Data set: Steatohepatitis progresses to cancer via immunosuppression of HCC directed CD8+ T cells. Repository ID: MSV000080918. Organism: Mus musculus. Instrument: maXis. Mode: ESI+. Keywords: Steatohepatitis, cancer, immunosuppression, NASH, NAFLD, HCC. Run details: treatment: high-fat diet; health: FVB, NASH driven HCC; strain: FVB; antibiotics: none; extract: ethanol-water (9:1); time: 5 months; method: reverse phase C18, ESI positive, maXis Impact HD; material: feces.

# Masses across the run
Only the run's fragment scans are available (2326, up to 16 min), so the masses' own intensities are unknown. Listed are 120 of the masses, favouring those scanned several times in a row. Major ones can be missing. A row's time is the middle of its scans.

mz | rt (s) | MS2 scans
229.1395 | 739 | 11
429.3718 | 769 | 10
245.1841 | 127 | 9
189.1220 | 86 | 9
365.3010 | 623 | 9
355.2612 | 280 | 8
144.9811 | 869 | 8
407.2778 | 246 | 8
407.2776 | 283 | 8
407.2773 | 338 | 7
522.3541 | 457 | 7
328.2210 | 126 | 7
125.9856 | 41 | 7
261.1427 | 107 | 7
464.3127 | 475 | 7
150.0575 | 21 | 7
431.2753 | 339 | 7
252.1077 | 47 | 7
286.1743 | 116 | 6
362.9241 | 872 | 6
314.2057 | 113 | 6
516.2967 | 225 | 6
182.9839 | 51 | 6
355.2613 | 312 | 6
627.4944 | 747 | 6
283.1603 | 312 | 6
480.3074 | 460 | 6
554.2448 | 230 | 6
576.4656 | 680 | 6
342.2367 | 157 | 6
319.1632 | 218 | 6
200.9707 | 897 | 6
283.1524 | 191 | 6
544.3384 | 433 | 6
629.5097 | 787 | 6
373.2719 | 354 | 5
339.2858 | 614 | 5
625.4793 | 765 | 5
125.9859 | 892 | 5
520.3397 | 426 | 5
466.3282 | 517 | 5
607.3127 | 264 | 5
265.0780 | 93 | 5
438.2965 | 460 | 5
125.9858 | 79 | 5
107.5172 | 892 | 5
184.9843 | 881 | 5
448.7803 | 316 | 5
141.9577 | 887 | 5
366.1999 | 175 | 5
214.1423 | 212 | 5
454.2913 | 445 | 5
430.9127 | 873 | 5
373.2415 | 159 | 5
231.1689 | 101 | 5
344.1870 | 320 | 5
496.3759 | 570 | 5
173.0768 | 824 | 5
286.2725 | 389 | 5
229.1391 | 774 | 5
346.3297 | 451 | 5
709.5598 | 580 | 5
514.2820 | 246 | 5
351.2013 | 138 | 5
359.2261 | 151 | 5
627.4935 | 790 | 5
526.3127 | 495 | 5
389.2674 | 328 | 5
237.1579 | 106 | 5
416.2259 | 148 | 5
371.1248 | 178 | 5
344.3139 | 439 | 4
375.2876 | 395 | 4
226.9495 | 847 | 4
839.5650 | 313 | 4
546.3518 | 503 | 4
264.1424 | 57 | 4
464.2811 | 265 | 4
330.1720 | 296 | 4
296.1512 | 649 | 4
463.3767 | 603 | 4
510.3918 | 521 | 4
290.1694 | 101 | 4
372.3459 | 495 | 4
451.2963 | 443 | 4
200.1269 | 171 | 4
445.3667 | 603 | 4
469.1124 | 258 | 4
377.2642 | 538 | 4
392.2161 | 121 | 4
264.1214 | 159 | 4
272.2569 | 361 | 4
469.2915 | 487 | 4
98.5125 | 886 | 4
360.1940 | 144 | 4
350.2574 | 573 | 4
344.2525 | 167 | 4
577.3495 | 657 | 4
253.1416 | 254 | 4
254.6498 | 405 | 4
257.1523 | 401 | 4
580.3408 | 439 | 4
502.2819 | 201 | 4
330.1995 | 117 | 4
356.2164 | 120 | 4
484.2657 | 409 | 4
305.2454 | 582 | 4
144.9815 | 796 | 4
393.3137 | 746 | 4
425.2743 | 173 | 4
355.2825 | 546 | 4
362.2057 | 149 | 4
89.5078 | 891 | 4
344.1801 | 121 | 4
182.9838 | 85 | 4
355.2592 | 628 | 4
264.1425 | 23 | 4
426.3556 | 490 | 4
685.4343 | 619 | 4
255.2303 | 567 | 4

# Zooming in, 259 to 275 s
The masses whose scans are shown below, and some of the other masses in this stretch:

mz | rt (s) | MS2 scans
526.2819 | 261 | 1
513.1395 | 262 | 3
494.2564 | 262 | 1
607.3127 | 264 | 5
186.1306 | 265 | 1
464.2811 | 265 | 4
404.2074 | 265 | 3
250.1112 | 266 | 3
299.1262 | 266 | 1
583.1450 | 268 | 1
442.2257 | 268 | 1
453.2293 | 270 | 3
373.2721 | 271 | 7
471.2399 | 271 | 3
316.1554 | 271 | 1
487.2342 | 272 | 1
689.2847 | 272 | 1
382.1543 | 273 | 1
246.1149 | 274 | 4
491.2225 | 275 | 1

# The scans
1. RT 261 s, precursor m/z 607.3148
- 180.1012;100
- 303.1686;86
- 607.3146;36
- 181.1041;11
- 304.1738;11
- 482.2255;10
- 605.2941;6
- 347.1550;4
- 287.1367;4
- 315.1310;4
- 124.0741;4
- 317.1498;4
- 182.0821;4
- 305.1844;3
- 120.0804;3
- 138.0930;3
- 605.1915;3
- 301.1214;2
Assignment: C33H43N4O7+; most likely C33H42N4O7 as [M+H]+. No structure assigned. Estimated probability 0.87. Class: Tetrapyrroles and derivatives.

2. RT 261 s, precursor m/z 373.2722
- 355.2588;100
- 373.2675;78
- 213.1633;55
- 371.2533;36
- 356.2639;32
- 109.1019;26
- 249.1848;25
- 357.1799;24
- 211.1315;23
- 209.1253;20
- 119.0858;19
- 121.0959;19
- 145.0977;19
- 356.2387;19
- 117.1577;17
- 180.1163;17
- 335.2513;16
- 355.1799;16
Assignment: Composition C24H37O3+; not identified further. A better scan would help confirm this. Some main peaks are unassigned, so the spectrum may be mixed.

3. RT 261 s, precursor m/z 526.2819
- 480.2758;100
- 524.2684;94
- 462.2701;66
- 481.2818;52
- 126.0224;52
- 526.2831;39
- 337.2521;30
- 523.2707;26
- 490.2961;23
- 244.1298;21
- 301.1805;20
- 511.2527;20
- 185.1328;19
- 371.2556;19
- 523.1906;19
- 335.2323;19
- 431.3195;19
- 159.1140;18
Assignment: Neutral losses: CH2O2 to 480.2758.

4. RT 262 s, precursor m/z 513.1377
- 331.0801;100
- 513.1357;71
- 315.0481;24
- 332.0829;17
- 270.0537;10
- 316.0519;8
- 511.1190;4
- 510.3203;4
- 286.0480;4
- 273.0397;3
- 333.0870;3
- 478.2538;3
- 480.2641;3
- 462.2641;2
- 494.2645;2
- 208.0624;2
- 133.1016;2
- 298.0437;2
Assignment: Formula candidates: C26H25O11+, score 0.34.

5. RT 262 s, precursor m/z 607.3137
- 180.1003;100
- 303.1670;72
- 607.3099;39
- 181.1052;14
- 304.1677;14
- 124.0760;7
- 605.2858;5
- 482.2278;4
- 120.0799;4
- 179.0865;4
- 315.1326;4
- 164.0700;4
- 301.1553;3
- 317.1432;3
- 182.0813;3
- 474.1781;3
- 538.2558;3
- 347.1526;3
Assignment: Fragment formulas: 180.1003 C10H14NO2+, 124.0760 C7H10NO+. C33H43N4O7+; most likely C33H42N4O7 as [M+H]+. No structure assigned. Estimated probability 0.87.

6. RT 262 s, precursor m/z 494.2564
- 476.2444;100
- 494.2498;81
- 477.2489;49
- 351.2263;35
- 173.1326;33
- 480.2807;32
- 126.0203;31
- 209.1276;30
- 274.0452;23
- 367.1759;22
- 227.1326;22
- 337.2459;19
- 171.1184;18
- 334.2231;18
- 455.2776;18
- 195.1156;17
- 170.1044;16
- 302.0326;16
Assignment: Ion formula probably C26H40NO6S+. Estimated probability 0.89. Class: Steroids and steroid derivatives. A better scan would help confirm this.

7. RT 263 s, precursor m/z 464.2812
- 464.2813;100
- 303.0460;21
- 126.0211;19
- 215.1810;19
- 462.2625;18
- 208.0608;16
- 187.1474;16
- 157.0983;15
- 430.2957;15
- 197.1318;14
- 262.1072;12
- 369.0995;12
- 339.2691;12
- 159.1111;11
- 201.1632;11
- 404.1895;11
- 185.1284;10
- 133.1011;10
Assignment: Ion formula probably C26H42NO4S+. A better scan would help confirm this. Estimated probability 0.78.

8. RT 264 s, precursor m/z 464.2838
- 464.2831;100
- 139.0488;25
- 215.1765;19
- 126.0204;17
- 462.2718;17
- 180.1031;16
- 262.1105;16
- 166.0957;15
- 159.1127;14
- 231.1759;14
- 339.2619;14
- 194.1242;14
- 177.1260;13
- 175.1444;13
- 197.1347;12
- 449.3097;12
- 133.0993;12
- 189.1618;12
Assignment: Ion formula probably C26H42NO4S+. A better scan would help confirm this. Estimated probability 0.80.

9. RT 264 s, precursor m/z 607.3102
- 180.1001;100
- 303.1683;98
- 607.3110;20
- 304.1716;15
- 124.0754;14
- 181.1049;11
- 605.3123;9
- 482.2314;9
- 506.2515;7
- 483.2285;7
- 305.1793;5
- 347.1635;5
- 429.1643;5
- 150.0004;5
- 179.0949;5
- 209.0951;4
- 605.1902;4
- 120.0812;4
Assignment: C33H43N4O7+; most likely C33H42N4O7 as [M+H]+. No structure assigned. Estimated probability 0.83.

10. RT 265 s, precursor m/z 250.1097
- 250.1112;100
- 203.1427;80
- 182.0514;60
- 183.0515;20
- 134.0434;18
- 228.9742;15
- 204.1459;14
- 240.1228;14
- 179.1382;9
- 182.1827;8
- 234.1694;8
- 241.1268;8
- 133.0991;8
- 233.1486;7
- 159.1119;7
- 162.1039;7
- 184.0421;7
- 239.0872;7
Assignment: Ion formula probably C11H16N5S+. A better scan would help confirm this. Some main peaks are unassigned, so the spectrum may be mixed.

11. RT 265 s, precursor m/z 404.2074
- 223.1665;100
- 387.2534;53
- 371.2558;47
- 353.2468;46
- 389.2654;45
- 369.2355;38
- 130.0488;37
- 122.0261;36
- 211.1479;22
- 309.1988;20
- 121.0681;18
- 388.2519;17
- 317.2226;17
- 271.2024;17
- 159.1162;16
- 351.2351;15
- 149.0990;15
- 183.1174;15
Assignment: Unknown.

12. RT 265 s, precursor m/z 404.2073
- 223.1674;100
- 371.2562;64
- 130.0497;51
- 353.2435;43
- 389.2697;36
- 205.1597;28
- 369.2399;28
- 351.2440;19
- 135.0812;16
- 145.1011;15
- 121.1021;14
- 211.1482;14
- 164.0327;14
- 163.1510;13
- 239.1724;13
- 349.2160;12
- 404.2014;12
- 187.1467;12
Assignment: Fragments with one fitting formula: 145.1011 C11H13+, 121.1021 C9H13+.

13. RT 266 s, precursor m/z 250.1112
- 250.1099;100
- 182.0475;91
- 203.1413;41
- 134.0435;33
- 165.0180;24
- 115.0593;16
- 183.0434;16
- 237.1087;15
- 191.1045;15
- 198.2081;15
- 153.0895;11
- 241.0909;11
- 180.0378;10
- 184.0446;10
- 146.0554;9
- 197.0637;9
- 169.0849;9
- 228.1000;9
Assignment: Ion formula probably C11H16N5S+. A better scan would help confirm this.

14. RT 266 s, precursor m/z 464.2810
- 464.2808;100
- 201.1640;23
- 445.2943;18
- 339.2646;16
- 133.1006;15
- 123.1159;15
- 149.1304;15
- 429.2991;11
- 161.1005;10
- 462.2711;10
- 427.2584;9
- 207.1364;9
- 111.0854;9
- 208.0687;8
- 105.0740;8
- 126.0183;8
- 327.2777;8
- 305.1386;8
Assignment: Ion formula probably C26H42NO4S+. A better scan would help confirm this. Estimated probability 0.79.

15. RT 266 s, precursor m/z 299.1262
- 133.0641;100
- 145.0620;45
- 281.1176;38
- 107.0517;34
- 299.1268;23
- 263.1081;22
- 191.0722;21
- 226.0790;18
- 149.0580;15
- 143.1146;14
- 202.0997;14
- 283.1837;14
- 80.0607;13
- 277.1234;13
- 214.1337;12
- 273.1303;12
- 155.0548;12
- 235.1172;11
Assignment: Fragment formulas: 281.1176 C18H17O3+, 263.1081 C18H15O2+, 149.0580 C9H9O2+, 133.0641 C9H9O+. Tentatively Enterolactone, O=C1OCC(Cc2cccc(O)c2)C1Cc1cccc(O)c1 (C18H18O4, [M+H]+).

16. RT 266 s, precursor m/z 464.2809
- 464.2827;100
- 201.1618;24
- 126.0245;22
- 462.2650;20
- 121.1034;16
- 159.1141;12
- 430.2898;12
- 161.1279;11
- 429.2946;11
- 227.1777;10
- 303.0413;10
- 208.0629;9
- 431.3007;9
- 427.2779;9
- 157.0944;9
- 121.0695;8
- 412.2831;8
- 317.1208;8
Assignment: Ion formula probably C26H42NO4S+. A better scan would help confirm this.

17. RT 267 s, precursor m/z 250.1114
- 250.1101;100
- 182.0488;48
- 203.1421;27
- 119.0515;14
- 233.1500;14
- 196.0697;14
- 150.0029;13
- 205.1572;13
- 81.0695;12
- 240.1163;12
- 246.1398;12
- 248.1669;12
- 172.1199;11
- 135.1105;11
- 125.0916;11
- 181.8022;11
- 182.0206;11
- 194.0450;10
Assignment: Ion formula probably C11H16N5S+. A better scan would help confirm this.

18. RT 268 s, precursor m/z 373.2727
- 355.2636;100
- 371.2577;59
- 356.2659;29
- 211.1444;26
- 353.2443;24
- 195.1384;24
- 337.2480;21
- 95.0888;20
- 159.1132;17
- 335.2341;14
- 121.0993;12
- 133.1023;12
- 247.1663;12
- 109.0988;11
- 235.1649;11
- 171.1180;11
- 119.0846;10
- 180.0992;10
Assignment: Ion formula probably C24H37O3+.

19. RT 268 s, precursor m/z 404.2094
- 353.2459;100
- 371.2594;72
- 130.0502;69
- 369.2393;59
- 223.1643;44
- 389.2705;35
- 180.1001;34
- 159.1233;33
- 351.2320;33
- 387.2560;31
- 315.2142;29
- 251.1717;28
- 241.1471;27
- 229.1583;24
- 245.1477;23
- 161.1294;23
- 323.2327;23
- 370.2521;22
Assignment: Unknown.

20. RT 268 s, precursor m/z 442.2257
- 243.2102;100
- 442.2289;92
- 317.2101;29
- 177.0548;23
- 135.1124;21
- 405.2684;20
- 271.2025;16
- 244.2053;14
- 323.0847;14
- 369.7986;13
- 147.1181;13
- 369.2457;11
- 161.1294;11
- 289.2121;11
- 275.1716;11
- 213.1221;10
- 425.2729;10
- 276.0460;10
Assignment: Unassigned.

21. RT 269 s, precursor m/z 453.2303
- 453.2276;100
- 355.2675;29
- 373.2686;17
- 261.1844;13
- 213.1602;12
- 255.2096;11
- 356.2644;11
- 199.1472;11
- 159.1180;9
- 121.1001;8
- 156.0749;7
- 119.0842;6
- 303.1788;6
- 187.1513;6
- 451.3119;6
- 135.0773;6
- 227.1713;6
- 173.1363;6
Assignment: Ion formula probably C24H37O6S+. This ion alone may not settle the call.

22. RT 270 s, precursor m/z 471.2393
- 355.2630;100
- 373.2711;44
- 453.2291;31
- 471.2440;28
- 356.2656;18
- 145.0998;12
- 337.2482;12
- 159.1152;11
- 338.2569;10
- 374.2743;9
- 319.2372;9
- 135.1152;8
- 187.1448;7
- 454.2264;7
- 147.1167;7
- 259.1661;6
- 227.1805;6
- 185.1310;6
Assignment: Fragment formulas: 373.2711 C24H37O3+, 355.2630 C21H39O2S+. Ion formula probably C24H39O7S+. Estimated probability 0.78.

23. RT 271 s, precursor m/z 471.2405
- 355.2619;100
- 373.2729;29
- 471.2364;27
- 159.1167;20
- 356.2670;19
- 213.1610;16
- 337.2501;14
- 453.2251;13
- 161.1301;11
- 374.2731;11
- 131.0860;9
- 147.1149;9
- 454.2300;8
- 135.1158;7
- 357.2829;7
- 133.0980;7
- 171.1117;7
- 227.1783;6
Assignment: Fragments: 373.2729 C24H37O3+, 355.2619 C21H39O2S+, 159.1167 C12H15+. Ion formula probably C24H39O7S+. Estimated probability 0.78.

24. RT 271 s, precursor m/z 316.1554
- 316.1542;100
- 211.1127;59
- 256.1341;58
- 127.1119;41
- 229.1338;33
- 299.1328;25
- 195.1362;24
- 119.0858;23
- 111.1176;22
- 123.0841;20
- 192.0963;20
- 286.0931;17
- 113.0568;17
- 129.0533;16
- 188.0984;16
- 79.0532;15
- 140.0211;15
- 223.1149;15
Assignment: Fragments: 256.1341 C16H18NO2+, 211.1127 C15H15O+, 127.1119 C8H15O+. Ion formula probably C18H22NO4+. Estimated probability 0.57.

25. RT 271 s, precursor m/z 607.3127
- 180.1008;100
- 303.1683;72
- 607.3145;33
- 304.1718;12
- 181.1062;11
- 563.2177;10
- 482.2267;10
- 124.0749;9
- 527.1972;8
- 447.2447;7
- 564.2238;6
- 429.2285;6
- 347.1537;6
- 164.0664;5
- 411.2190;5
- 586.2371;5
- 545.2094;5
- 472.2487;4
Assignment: C33H43N4O7+; most likely C33H42N4O7 as [M+H]+. No structure assigned. Estimated probability 0.85.

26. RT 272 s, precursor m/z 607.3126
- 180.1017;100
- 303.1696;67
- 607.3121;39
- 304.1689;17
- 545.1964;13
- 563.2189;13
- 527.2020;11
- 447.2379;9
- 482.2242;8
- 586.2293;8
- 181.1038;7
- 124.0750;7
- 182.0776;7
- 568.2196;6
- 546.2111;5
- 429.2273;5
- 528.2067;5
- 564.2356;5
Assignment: Assigned ions: 482.2242 C26H32N3O6+, 304.1689 C21H22NO+, 180.1017 C10H14NO2+, 124.0750 C7H10NO+. C33H43N4O7+; most likely C33H42N4O7 as [M+H]+. No structure assigned. Estimated probability 0.83.

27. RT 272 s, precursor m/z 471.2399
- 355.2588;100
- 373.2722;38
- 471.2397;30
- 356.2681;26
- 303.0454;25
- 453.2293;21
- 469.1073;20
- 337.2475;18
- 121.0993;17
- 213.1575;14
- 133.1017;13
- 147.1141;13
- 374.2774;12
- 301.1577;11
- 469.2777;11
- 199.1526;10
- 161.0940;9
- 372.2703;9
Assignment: Ion formula probably C24H39O7S+. A better scan would help confirm this. Some main peaks are unassigned, so the spectrum may be mixed.

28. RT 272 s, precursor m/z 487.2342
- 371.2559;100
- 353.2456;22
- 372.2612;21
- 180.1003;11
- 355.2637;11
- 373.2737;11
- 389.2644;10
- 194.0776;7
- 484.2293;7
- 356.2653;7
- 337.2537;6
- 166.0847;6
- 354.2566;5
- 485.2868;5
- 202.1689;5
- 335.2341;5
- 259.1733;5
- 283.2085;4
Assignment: Ion formula probably C24H39O8S+. A better scan would help confirm this. Estimated probability 0.74.
Chance of each structure for C24H38O8S [M+H]+: CC(CCC(=O)O)C1CCC2C3C(OS(=O)(=O)O)CC4CC(=O)CCC4(C)C3CC(O)C12C (0.16) | something else (0.84)

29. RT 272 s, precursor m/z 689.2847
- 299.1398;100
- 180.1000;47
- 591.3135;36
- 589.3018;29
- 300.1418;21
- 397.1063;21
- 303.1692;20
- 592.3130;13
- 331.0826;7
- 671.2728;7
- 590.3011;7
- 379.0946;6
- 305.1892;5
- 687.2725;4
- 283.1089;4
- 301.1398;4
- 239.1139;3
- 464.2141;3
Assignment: Formula candidates: C33H45N4O10S+, score 0.11.

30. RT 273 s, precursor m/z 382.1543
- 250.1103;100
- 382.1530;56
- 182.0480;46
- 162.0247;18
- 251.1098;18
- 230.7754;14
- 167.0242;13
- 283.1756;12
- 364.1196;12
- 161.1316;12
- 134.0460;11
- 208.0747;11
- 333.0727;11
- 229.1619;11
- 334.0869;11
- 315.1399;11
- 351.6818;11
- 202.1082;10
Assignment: Assigned ions: 283.1756 C13H23N4O3+, 161.1316 C12H17+. C16H24N5O4S+; most likely C16H23N5O4S as [M+H]+. No structure assigned. Estimated probability 0.75.
Chance of each structure for C16H23N5O4S [M+H]+: CSc1nc(NCC=C(C)C)c2ncn(C3OC(CO)C(O)C3O)c2n1 (0.48) | C=C(C)CCNc1nc(SC)nc2c1ncn2C1OC(CO)C(O)C1O (0.04) | something else (0.48)

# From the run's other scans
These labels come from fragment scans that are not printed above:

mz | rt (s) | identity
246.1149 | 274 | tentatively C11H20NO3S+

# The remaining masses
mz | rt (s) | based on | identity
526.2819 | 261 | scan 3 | no label
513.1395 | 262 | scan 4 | no label
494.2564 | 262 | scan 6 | tentatively C26H40NO6S+
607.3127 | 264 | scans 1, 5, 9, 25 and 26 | probably C33H42N4O7 [M+H]+
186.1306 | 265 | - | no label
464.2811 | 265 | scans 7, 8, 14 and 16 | tentatively C26H42NO4S+
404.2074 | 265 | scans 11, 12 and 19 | no label
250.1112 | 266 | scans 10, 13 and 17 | tentatively C11H16N5S+ (the spectrum may be mixed)
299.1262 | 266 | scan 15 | tentatively Enterolactone, C18H18O4 [M+H]+
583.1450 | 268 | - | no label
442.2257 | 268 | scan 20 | no label
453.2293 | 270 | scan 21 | tentatively C24H37O6S+
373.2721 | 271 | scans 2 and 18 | probably C24H37O3+ (the spectrum may be mixed)
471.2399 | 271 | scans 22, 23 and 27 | tentatively C24H39O7S+
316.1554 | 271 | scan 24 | tentatively C18H22NO4+
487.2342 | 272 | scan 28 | tentatively C24H39O8S+
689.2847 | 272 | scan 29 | no label
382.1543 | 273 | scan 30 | probably C16H23N5O4S [M+H]+
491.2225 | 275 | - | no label